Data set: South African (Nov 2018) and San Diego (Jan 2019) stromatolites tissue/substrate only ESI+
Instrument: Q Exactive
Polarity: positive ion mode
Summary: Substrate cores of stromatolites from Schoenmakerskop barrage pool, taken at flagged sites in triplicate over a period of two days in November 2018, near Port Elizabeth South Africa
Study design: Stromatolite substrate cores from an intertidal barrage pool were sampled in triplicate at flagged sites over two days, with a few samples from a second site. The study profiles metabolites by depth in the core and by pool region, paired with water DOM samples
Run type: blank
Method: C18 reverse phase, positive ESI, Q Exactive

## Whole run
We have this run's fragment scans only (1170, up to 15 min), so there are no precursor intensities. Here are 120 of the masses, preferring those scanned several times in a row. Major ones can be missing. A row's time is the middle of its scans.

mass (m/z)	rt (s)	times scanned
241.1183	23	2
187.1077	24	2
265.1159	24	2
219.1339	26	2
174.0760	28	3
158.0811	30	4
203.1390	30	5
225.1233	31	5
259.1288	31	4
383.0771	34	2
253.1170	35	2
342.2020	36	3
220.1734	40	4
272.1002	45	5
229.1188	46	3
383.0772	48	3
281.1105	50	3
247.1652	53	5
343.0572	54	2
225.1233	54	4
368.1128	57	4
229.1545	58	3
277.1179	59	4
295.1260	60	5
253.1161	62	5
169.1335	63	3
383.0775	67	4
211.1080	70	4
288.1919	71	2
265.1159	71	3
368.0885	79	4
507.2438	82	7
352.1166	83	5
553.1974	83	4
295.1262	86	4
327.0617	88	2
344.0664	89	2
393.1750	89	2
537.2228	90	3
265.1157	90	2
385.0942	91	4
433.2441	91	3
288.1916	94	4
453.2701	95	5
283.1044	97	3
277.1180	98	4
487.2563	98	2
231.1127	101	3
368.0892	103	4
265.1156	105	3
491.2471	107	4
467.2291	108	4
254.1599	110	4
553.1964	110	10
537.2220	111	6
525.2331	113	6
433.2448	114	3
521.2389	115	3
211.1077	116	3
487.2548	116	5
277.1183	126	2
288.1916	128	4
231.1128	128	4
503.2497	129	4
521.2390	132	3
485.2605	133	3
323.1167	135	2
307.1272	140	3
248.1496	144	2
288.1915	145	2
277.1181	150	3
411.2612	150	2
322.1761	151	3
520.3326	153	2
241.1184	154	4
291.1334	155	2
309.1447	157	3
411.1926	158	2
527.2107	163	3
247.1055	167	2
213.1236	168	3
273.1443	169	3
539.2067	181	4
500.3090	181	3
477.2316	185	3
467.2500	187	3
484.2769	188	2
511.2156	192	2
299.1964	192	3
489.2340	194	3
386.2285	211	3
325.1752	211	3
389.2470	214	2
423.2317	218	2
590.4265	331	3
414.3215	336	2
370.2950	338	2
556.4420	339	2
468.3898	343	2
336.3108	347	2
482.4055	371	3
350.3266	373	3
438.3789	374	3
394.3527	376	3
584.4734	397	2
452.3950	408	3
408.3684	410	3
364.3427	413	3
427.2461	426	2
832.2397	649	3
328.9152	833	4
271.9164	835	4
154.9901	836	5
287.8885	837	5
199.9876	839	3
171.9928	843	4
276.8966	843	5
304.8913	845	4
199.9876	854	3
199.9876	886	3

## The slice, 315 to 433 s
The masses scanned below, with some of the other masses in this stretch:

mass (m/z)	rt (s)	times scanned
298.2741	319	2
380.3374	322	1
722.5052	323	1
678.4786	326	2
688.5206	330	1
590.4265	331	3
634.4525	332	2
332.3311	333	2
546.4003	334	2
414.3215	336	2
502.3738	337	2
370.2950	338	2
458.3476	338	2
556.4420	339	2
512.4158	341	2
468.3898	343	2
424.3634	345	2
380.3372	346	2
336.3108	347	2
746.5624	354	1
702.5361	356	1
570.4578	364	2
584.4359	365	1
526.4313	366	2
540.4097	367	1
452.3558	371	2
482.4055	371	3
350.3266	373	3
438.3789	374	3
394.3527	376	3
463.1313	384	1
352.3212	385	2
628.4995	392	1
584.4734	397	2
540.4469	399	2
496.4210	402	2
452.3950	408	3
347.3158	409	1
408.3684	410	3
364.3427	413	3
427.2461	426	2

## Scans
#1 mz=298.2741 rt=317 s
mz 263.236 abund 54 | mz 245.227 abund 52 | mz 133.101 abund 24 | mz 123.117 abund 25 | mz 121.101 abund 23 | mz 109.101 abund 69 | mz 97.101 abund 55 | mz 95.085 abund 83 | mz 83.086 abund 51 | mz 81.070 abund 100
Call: Ion formula C18H36NO2+; adduct and structure open. (p = 1.00). Likely class: Fatty Acyls.
Fragment ions: 81.070 C6H9+; 83.086 C6H11+; 95.085 C7H11+; 97.101 C7H13+; 109.101 C8H13+; 121.101 C9H13+; 123.117 C9H15+; 133.101 C10H13+; 245.227 C18H29+ (2 H2O + NH3 lost); 263.236 C18H31O+ (H2O + NH3 lost)

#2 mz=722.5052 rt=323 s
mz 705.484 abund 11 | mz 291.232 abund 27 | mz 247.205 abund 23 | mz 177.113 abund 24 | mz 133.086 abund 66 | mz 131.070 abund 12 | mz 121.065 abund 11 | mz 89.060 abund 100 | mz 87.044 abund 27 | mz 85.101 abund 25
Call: Tentatively CCCCCCCCCc1ccc(OCCOCCOCCOCCOCCOCCOCCOCCOCCOCCOCCO)cc1 or a related isomer (C37H68O12, [M+NH4]+). (p = 0.52). Likely class: Phenol ethers.
Ranked candidates for C37H68O12 [M+NH4]+: CCCCCCCCCc1ccc(OCCOCCOCCOCCOCCOCCOCCOCCOCCOCCOCCO)cc1, p=0.37; CCCCCCC(C)(C)c1ccc(OCCOCCOCCOCCOCCOCCOCCOCCOCCOCCOCCO)cc1, p=0.11; CCC(C)CCC(CC)c1ccc(OCCOCCOCCOCCOCCOCCOCCOCCOCCOCCOCCO)cc1, p=0.06; none of these, p=0.46
Fragment ions: 85.101 C6H13+; 87.044 C4H7O2+; 89.060 C4H9O2+; 121.065 C8H9O+; 131.070 C6H11O3+; 133.086 C6H13O3+; 177.113 C8H17O4+; 247.205 C17H27O+; 291.232 C19H31O2+

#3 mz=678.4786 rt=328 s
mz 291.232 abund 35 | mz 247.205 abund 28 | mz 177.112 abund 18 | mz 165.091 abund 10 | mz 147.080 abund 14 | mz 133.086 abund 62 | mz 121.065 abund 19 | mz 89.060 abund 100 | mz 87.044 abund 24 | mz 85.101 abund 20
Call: Tentatively CCCCCCCCCc1ccc(OCCOCCOCCOCCOCCOCCOCCOCCOCCOCCO)cc1 or a related isomer (C35H64O11, [M+NH4]+). (p = 0.52). Likely class: Phenol ethers.
Ranked candidates for C35H64O11 [M+NH4]+: CCCCCCCCCc1ccc(OCCOCCOCCOCCOCCOCCOCCOCCOCCOCCO)cc1, p=0.18; CCCCCCC(C)(C)c1ccc(OCCOCCOCCOCCOCCOCCOCCOCCOCCOCCO)cc1, p=0.14; CC(C)CC(C)CC(C)c1ccc(OCCOCCOCCOCCOCCOCCOCCOCCOCCOCCO)cc1, p=0.06; none of these, p=0.62
Fragment ions: 85.101 C6H13+; 87.044 C4H7O2+; 89.060 C4H9O2+; 121.065 C8H9O+; 133.086 C6H13O3+; 147.080 C10H11O+; 165.091 C10H13O2+; 177.112 C8H17O4+; 247.205 C17H27O+; 291.232 C19H31O2+

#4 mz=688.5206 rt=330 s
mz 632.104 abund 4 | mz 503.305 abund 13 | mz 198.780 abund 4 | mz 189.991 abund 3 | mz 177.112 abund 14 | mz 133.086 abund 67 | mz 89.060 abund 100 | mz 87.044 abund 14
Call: Likely formula C34H70O12 ([M+NH4]+, ion C34H74NO12+). (p = 0.88). Likely class: Organooxygen compounds.
Ranked candidates for C34H70O12 [M+NH4]+: CCCCCCCCCCCCOCCOCCOCCOCCOCCOCCOCCOCCOCCOCCOCCO, p=0.36; CCCCCCCCCCC(C)OCCOCCOCCOCCOCCOCCOCCOCCOCCOCCOCCO (in silico), p=0.04; none of these, p=0.60
Fragment ions: 87.044 C4H7O2+; 89.060 C4H9O2+; 133.086 C6H13O3+; 177.112 C8H17O4+; 503.305 C22H47O12+

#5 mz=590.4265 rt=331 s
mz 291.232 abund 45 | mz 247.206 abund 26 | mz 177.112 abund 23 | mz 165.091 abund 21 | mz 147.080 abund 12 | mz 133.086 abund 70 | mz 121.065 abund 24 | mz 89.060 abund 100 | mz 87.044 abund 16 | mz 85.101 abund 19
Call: Tentatively CCCCCCCCCc1ccc(OCCOCCOCCOCCOCCOCCOCCOCCO)cc1 or a related isomer (C31H56O9, [M+NH4]+). (p = 0.52). Likely class: Phenol ethers.
Ranked candidates for C31H56O9 [M+NH4]+: CCCCCCCCCc1ccc(OCCOCCOCCOCCOCCOCCOCCOCCO)cc1, p=0.30; CCCCCCC(C)(C)c1ccc(OCCOCCOCCOCCOCCOCCOCCOCCO)cc1, p=0.20; none of these, p=0.50
Fragment ions: 85.101 C6H13+; 87.044 C4H7O2+; 121.065 C8H9O+; 147.080 C10H11O+; 165.091 C10H13O2+; 247.206 C17H27O+; 291.232 C19H31O2+

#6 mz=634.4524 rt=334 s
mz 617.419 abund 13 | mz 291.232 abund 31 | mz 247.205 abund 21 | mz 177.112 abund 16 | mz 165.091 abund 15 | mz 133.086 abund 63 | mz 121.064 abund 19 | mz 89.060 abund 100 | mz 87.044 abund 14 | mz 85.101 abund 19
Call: [M+NH4]+ of Nonoxynol-9 (C33H60O10); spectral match. O(CCOCCOCCOCCOCCO)CCOCCOCCOCCOc1ccc(CCCCCCCCC)cc1. Compound class: Benzenoids > Phenol ethers.
Fragment ions: 85.101 C6H13+ from *CCCCCC; 87.044 C4H7O2+; 89.060 C4H9O2+ from *CCOCCO; 121.064 C8H9O+; 133.086 C6H13O3+ from *CCOCCOCCO; 165.091 C10H13O2+; 177.112 C8H17O4+ from *CCOCCOCCOCCO; 247.205 C17H27O+ from *CCOc1ccc(CCCCCCCCC)cc1; 291.232 C19H31O2+ from *CCOCCOc1ccc(CCCCCCCCC)cc1

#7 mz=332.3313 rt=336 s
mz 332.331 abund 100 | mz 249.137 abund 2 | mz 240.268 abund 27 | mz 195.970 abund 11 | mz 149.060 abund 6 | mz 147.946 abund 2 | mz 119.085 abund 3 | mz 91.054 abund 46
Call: [M]+ of C23H42N: Benzyl-dimethyl-tetradecylammonium, CCCCCCCCCCCCCC[N+](C)(C)Cc1ccccc1, or an isomer much like it. (p = 0.98). Likely class: Benzene and substituted derivatives.
Fragment ions: 91.054 C7H7+; 119.085 C9H11+; 240.268 C16H34N+ (C7H8 lost); 332.331 precursor

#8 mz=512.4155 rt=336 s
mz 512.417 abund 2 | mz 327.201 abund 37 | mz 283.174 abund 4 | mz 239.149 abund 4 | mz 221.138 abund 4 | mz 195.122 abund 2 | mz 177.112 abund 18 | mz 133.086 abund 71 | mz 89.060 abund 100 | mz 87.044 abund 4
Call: Likely formula C26H54O8 ([M+NH4]+, ion C26H58NO8+). (p = 0.96). Likely class: Organooxygen compounds.
Fragment ions: 89.060 C4H9O2+; 133.086 C6H13O3+; 177.112 C8H17O4+; 221.138 C10H21O5+; 239.149 C10H23O6+; 327.201 C14H31O8+; 512.417 precursor

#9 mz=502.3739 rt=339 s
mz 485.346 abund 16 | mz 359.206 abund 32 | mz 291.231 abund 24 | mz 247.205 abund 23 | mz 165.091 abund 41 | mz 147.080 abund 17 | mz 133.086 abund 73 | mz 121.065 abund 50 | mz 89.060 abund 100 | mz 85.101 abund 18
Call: Ion formula C27H52NO7+; adduct and structure open. (p = 1.00). Likely class: Benzene and substituted derivatives.
Fragment ions: 85.101 C6H13+; 121.065 C8H9O+; 147.080 C10H11O+; 165.091 C10H13O2+; 247.205 C17H27O+; 359.206 C18H31O7+; 485.346 C27H49O7+ (NH3 lost)

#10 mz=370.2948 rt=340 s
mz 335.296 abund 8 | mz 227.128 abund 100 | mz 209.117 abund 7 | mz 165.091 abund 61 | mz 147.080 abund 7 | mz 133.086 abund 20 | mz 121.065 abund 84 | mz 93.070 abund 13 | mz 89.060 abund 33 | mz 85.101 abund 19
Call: Likely formula C21H36O4 ([M+NH4]+, ion C21H40NO4+). (p = 0.98). Likely class: Phenol ethers.
Ranked candidates for C21H36O4 [M+NH4]+: CCCCCCC(C)(C)c1ccc(OCCOCCOCCO)cc1, p=0.29; none of these, p=0.71
Fragment ions: 85.101 C6H13+; 93.070 C7H9+; 121.065 C8H9O+; 147.080 C10H11O+; 165.091 C10H13O2+; 227.128 C12H19O4+

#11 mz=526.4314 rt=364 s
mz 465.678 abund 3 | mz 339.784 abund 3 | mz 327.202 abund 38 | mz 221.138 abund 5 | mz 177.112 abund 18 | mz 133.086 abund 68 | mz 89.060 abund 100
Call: Likely formula C27H56O8 ([M+NH4]+, ion C27H60NO8+). (p = 0.99). Likely class: Organooxygen compounds.
Ranked candidates for C27H56O8 [M+NH4]+: CCCCCCCCCCCCCOCCOCCOCCOCCOCCOCCOCCO, p=0.19; CCCCCCCCCCCC(C)OCCOCCOCCOCCOCCOCCOCCO (in silico), p=0.10; none of these, p=0.71
Fragment ions: 327.202 C14H31O8+

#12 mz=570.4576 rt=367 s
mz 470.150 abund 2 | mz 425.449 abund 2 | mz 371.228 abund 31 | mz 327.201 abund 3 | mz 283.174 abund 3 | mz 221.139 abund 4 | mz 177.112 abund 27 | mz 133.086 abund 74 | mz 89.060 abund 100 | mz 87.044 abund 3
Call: Likely formula C29H60O9 ([M+NH4]+, ion C29H64NO9+). (p = 0.96). Likely class: Organooxygen compounds.
Ranked candidates for C29H60O9 [M+NH4]+: CCCCCCCCCCCC(C)OCCOCCOCCOCCOCCOCCOCCOCCO, p=0.26; CCCCCCCCCCCCCOCCOCCOCCOCCOCCOCCOCCOCCO, p=0.14; CCCCCCCCCCC(CC)OCCOCCOCCOCCOCCOCCOCCOCCO (in silico), p=0.04; CCCCCCC(CCCCCC)OCCOCCOCCOCCOCCOCCOCCOCCO (in silico), p=0.03; none of these, p=0.53
Fragment ions: 89.060 C4H9O2+; 133.086 C6H13O3+; 177.112 C8H17O4+; 371.228 C16H35O9+

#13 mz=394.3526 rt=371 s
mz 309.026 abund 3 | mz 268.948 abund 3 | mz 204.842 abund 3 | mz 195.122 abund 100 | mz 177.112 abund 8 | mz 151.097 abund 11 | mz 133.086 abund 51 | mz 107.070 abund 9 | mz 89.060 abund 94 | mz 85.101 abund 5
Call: Likely formula C21H44O5 ([M+NH4]+, ion C21H48NO5+). (p = 0.98). Likely class: Organooxygen compounds.
Ranked candidates for C21H44O5 [M+NH4]+: 2-[2-[2-(2-tridecoxyethoxy)ethoxy]ethoxy]ethanol, CCCCCCCCCCCCCOCCOCCOCCOCCO, p=0.13; 2-[2-[2-(2-tridecan-7-yloxyethoxy)ethoxy]ethoxy]ethanol, CCCCCCC(CCCCCC)OCCOCCOCCOCCO, p=0.06; CCCCCCCCCCCC(C)OCCOCCOCCOCCO (in silico), p=0.04; none of these, p=0.77
Fragment ions: 85.101 C6H13+; 107.070 C4H11O3+; 151.097 C6H15O4+; 195.122 C8H19O5+

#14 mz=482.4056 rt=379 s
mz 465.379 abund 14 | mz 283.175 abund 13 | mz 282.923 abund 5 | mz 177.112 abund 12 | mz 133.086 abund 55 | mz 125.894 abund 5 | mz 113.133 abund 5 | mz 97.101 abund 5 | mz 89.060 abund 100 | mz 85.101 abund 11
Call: Likely formula C25H52O7 ([M+NH4]+, ion C25H56NO7+). (p = 0.97). Likely class: Organooxygen compounds.
Fragment ions: 85.101 C6H13+; 97.101 C7H13+; 113.133 C8H17+; 283.175 C12H27O7+; 465.379 C25H53O7+ (NH3 lost)

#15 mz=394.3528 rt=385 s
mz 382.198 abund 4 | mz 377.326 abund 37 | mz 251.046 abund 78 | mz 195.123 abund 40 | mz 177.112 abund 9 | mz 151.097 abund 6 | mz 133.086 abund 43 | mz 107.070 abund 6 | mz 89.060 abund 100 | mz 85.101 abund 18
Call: Likely formula C21H44O5 ([M+NH4]+, ion C21H48NO5+). (p = 0.91). Likely class: Organooxygen compounds.
Ranked candidates for C21H44O5 [M+NH4]+: 2-[2-[2-(2-tridecoxyethoxy)ethoxy]ethoxy]ethanol, CCCCCCCCCCCCCOCCOCCOCCOCCO, p=0.13; 2-[2-[2-(2-tridecan-7-yloxyethoxy)ethoxy]ethoxy]ethanol, CCCCCCC(CCCCCC)OCCOCCOCCOCCO, p=0.06; CCCCCCCCCCCC(C)OCCOCCOCCOCCO (in silico), p=0.04; none of these, p=0.77
Fragment ions: 85.101 C6H13+; 107.070 C4H11O3+; 151.097 C6H15O4+; 195.123 C8H19O5+; 377.326 C21H45O5+ (NH3 lost)

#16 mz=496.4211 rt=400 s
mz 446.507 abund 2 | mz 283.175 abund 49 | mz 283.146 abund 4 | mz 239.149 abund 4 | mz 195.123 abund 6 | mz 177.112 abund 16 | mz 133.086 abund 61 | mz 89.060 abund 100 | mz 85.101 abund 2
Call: Likely formula C26H54O7 ([M+NH4]+, ion C26H58NO7+). (p = 0.92). Likely class: Organooxygen compounds.
Fragment ions: 195.123 C8H19O5+; 283.175 C12H27O7+

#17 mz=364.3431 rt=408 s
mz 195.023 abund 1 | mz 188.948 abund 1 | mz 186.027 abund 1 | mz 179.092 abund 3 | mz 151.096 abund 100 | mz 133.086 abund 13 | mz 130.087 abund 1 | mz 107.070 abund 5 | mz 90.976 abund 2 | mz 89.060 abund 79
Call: Likely formula C20H42O4 ([M+NH4]+, ion C20H46NO4+). (p = 0.95). Likely class: Organooxygen compounds.
Ranked candidates for C20H42O4 [M+NH4]+: 2-[2-(2-tetradecoxyethoxy)ethoxy]ethanol, CCCCCCCCCCCCCCOCCOCCOCCO, p=0.59; none of these, p=0.41
Fragment ions: 107.070 C4H11O3+; 151.096 C6H15O4+

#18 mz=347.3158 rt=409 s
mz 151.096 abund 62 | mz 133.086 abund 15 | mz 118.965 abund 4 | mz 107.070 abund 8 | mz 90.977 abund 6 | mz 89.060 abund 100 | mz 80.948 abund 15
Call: Elutes with scan 17, and together they fit one molecule, C20H42O4, as [M+NH4]+ there and [M+H]+ here. [M+H]+ of C20H42O4; probably 2-[2-(2-tetradecoxyethoxy)ethoxy]ethanol, CCCCCCCCCCCCCCOCCOCCOCCO or a near isomer. (p = 0.74). Likely class: Organooxygen compounds.
Fragment ions: 107.070 C4H11O3+; 151.096 C6H15O4+

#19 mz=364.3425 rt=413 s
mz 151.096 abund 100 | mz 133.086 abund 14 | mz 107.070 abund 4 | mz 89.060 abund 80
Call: Comes out with scan 18, and the two masses fit one molecule, C20H42O4, as [M+H]+ there and [M+NH4]+ here. That would make the ion C20H46NO4+.
Ranked candidates for C20H42O4 [M+NH4]+: 2-[2-(2-tetradecoxyethoxy)ethoxy]ethanol, CCCCCCCCCCCCCCOCCOCCOCCO, p=0.59; none of these, p=0.41
Fragment ions: 151.096 C6H15O4+

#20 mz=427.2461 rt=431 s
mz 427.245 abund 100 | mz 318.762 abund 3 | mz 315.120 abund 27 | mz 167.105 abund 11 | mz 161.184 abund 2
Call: Ion formula C24H36NaO5+; adduct and structure open. (p = 0.97).
Fragment ions: 167.105 C8H16NaO2+; 315.120 C16H20NaO5+; 427.245 precursor

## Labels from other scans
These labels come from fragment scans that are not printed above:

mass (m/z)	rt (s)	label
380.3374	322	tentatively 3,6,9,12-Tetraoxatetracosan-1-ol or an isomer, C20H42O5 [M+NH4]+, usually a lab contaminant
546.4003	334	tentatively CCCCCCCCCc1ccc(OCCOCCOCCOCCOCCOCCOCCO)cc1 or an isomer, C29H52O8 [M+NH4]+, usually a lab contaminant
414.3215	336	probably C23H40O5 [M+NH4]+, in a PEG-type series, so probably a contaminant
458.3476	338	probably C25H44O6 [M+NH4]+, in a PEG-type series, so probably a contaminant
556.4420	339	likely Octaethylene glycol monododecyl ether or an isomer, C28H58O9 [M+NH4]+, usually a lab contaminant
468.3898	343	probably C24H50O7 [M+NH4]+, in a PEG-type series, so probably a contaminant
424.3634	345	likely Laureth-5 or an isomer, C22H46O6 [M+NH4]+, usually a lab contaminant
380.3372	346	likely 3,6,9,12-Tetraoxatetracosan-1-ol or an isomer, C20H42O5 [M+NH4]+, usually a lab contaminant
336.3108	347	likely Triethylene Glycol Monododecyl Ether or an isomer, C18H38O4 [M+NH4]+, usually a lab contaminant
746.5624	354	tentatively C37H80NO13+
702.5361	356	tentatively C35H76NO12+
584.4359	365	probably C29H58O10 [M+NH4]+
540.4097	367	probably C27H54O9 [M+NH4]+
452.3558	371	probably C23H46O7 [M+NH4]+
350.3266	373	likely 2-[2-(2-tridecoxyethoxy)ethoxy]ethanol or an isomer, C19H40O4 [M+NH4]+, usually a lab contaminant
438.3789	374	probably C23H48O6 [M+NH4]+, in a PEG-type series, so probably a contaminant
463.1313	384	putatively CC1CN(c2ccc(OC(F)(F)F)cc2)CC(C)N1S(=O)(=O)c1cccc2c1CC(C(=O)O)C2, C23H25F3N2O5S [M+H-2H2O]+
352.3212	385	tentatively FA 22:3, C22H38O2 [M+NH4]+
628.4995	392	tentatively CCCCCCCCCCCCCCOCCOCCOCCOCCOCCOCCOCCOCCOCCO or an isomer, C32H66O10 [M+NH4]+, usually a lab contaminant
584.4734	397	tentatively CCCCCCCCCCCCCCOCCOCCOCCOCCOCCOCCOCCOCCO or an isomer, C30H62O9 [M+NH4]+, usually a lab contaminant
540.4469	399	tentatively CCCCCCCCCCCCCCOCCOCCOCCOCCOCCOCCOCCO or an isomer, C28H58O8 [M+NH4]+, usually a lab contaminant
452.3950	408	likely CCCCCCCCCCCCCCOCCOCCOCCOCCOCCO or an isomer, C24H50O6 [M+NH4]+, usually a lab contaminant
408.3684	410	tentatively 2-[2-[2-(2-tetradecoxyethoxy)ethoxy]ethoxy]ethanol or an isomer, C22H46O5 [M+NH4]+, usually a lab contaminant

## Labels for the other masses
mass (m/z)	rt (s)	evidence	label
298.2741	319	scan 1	C18H36NO2+
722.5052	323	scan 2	tentatively CCCCCCCCCc1ccc(OCCOCCOCCOCCOCCOCCOCCOCCOCCOCCOCCO)cc1 or an isomer, C37H68O12 [M+NH4]+, usually a lab contaminant
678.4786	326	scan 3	tentatively CCCCCCCCCc1ccc(OCCOCCOCCOCCOCCOCCOCCOCCOCCOCCO)cc1 or an isomer, C35H64O11 [M+NH4]+, usually a lab contaminant
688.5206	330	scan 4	probably C34H70O12 [M+NH4]+, in a PEG-type series, so probably a contaminant
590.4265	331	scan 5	tentatively CCCCCCCCCc1ccc(OCCOCCOCCOCCOCCOCCOCCOCCO)cc1 or an isomer, C31H56O9 [M+NH4]+, usually a lab contaminant
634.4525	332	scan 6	putatively Nonoxynol-9, C33H60O10 [M+NH4]+, usually a lab contaminant
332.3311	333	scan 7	Benzyl-dimethyl-tetradecylammonium or an isomer, C23H42N [M]+, usually a lab contaminant
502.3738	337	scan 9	C27H52NO7+, in a PEG-type series, so probably a contaminant
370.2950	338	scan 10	probably C21H36O4 [M+NH4]+, in a PEG-type series, so probably a contaminant
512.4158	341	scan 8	probably C26H54O8 [M+NH4]+, in a PEG-type series, so probably a contaminant
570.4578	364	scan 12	probably C29H60O9 [M+NH4]+, in a PEG-type series, so probably a contaminant
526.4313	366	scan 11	probably C27H56O8 [M+NH4]+, in a PEG-type series, so probably a contaminant
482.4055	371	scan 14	probably C25H52O7 [M+NH4]+, in a PEG-type series, so probably a contaminant
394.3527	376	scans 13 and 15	probably C21H44O5 [M+NH4]+, in a PEG-type series, so probably a contaminant
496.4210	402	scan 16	probably C26H54O7 [M+NH4]+, in a PEG-type series, so probably a contaminant
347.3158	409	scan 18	likely 2-[2-(2-tetradecoxyethoxy)ethoxy]ethanol or an isomer, C20H42O4 [M+H]+, usually a lab contaminant
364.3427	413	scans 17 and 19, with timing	probably [M+NH4]+ of the molecule that gives 347.3158 (likely 2-[2-(2-tetradecoxyethoxy)ethoxy]ethanol or an isomer), usually a lab contaminant
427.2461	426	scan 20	C24H36NaO5+

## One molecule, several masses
- At 409 s, 2 masses probably come from one molecule, likely 2-[2-(2-tetradecoxyethoxy)ethoxy]ethanol or an isomer (C20H42O4), usually a lab contaminant: 347.3158 [M+H]+ and 364.3427 [M+NH4]+.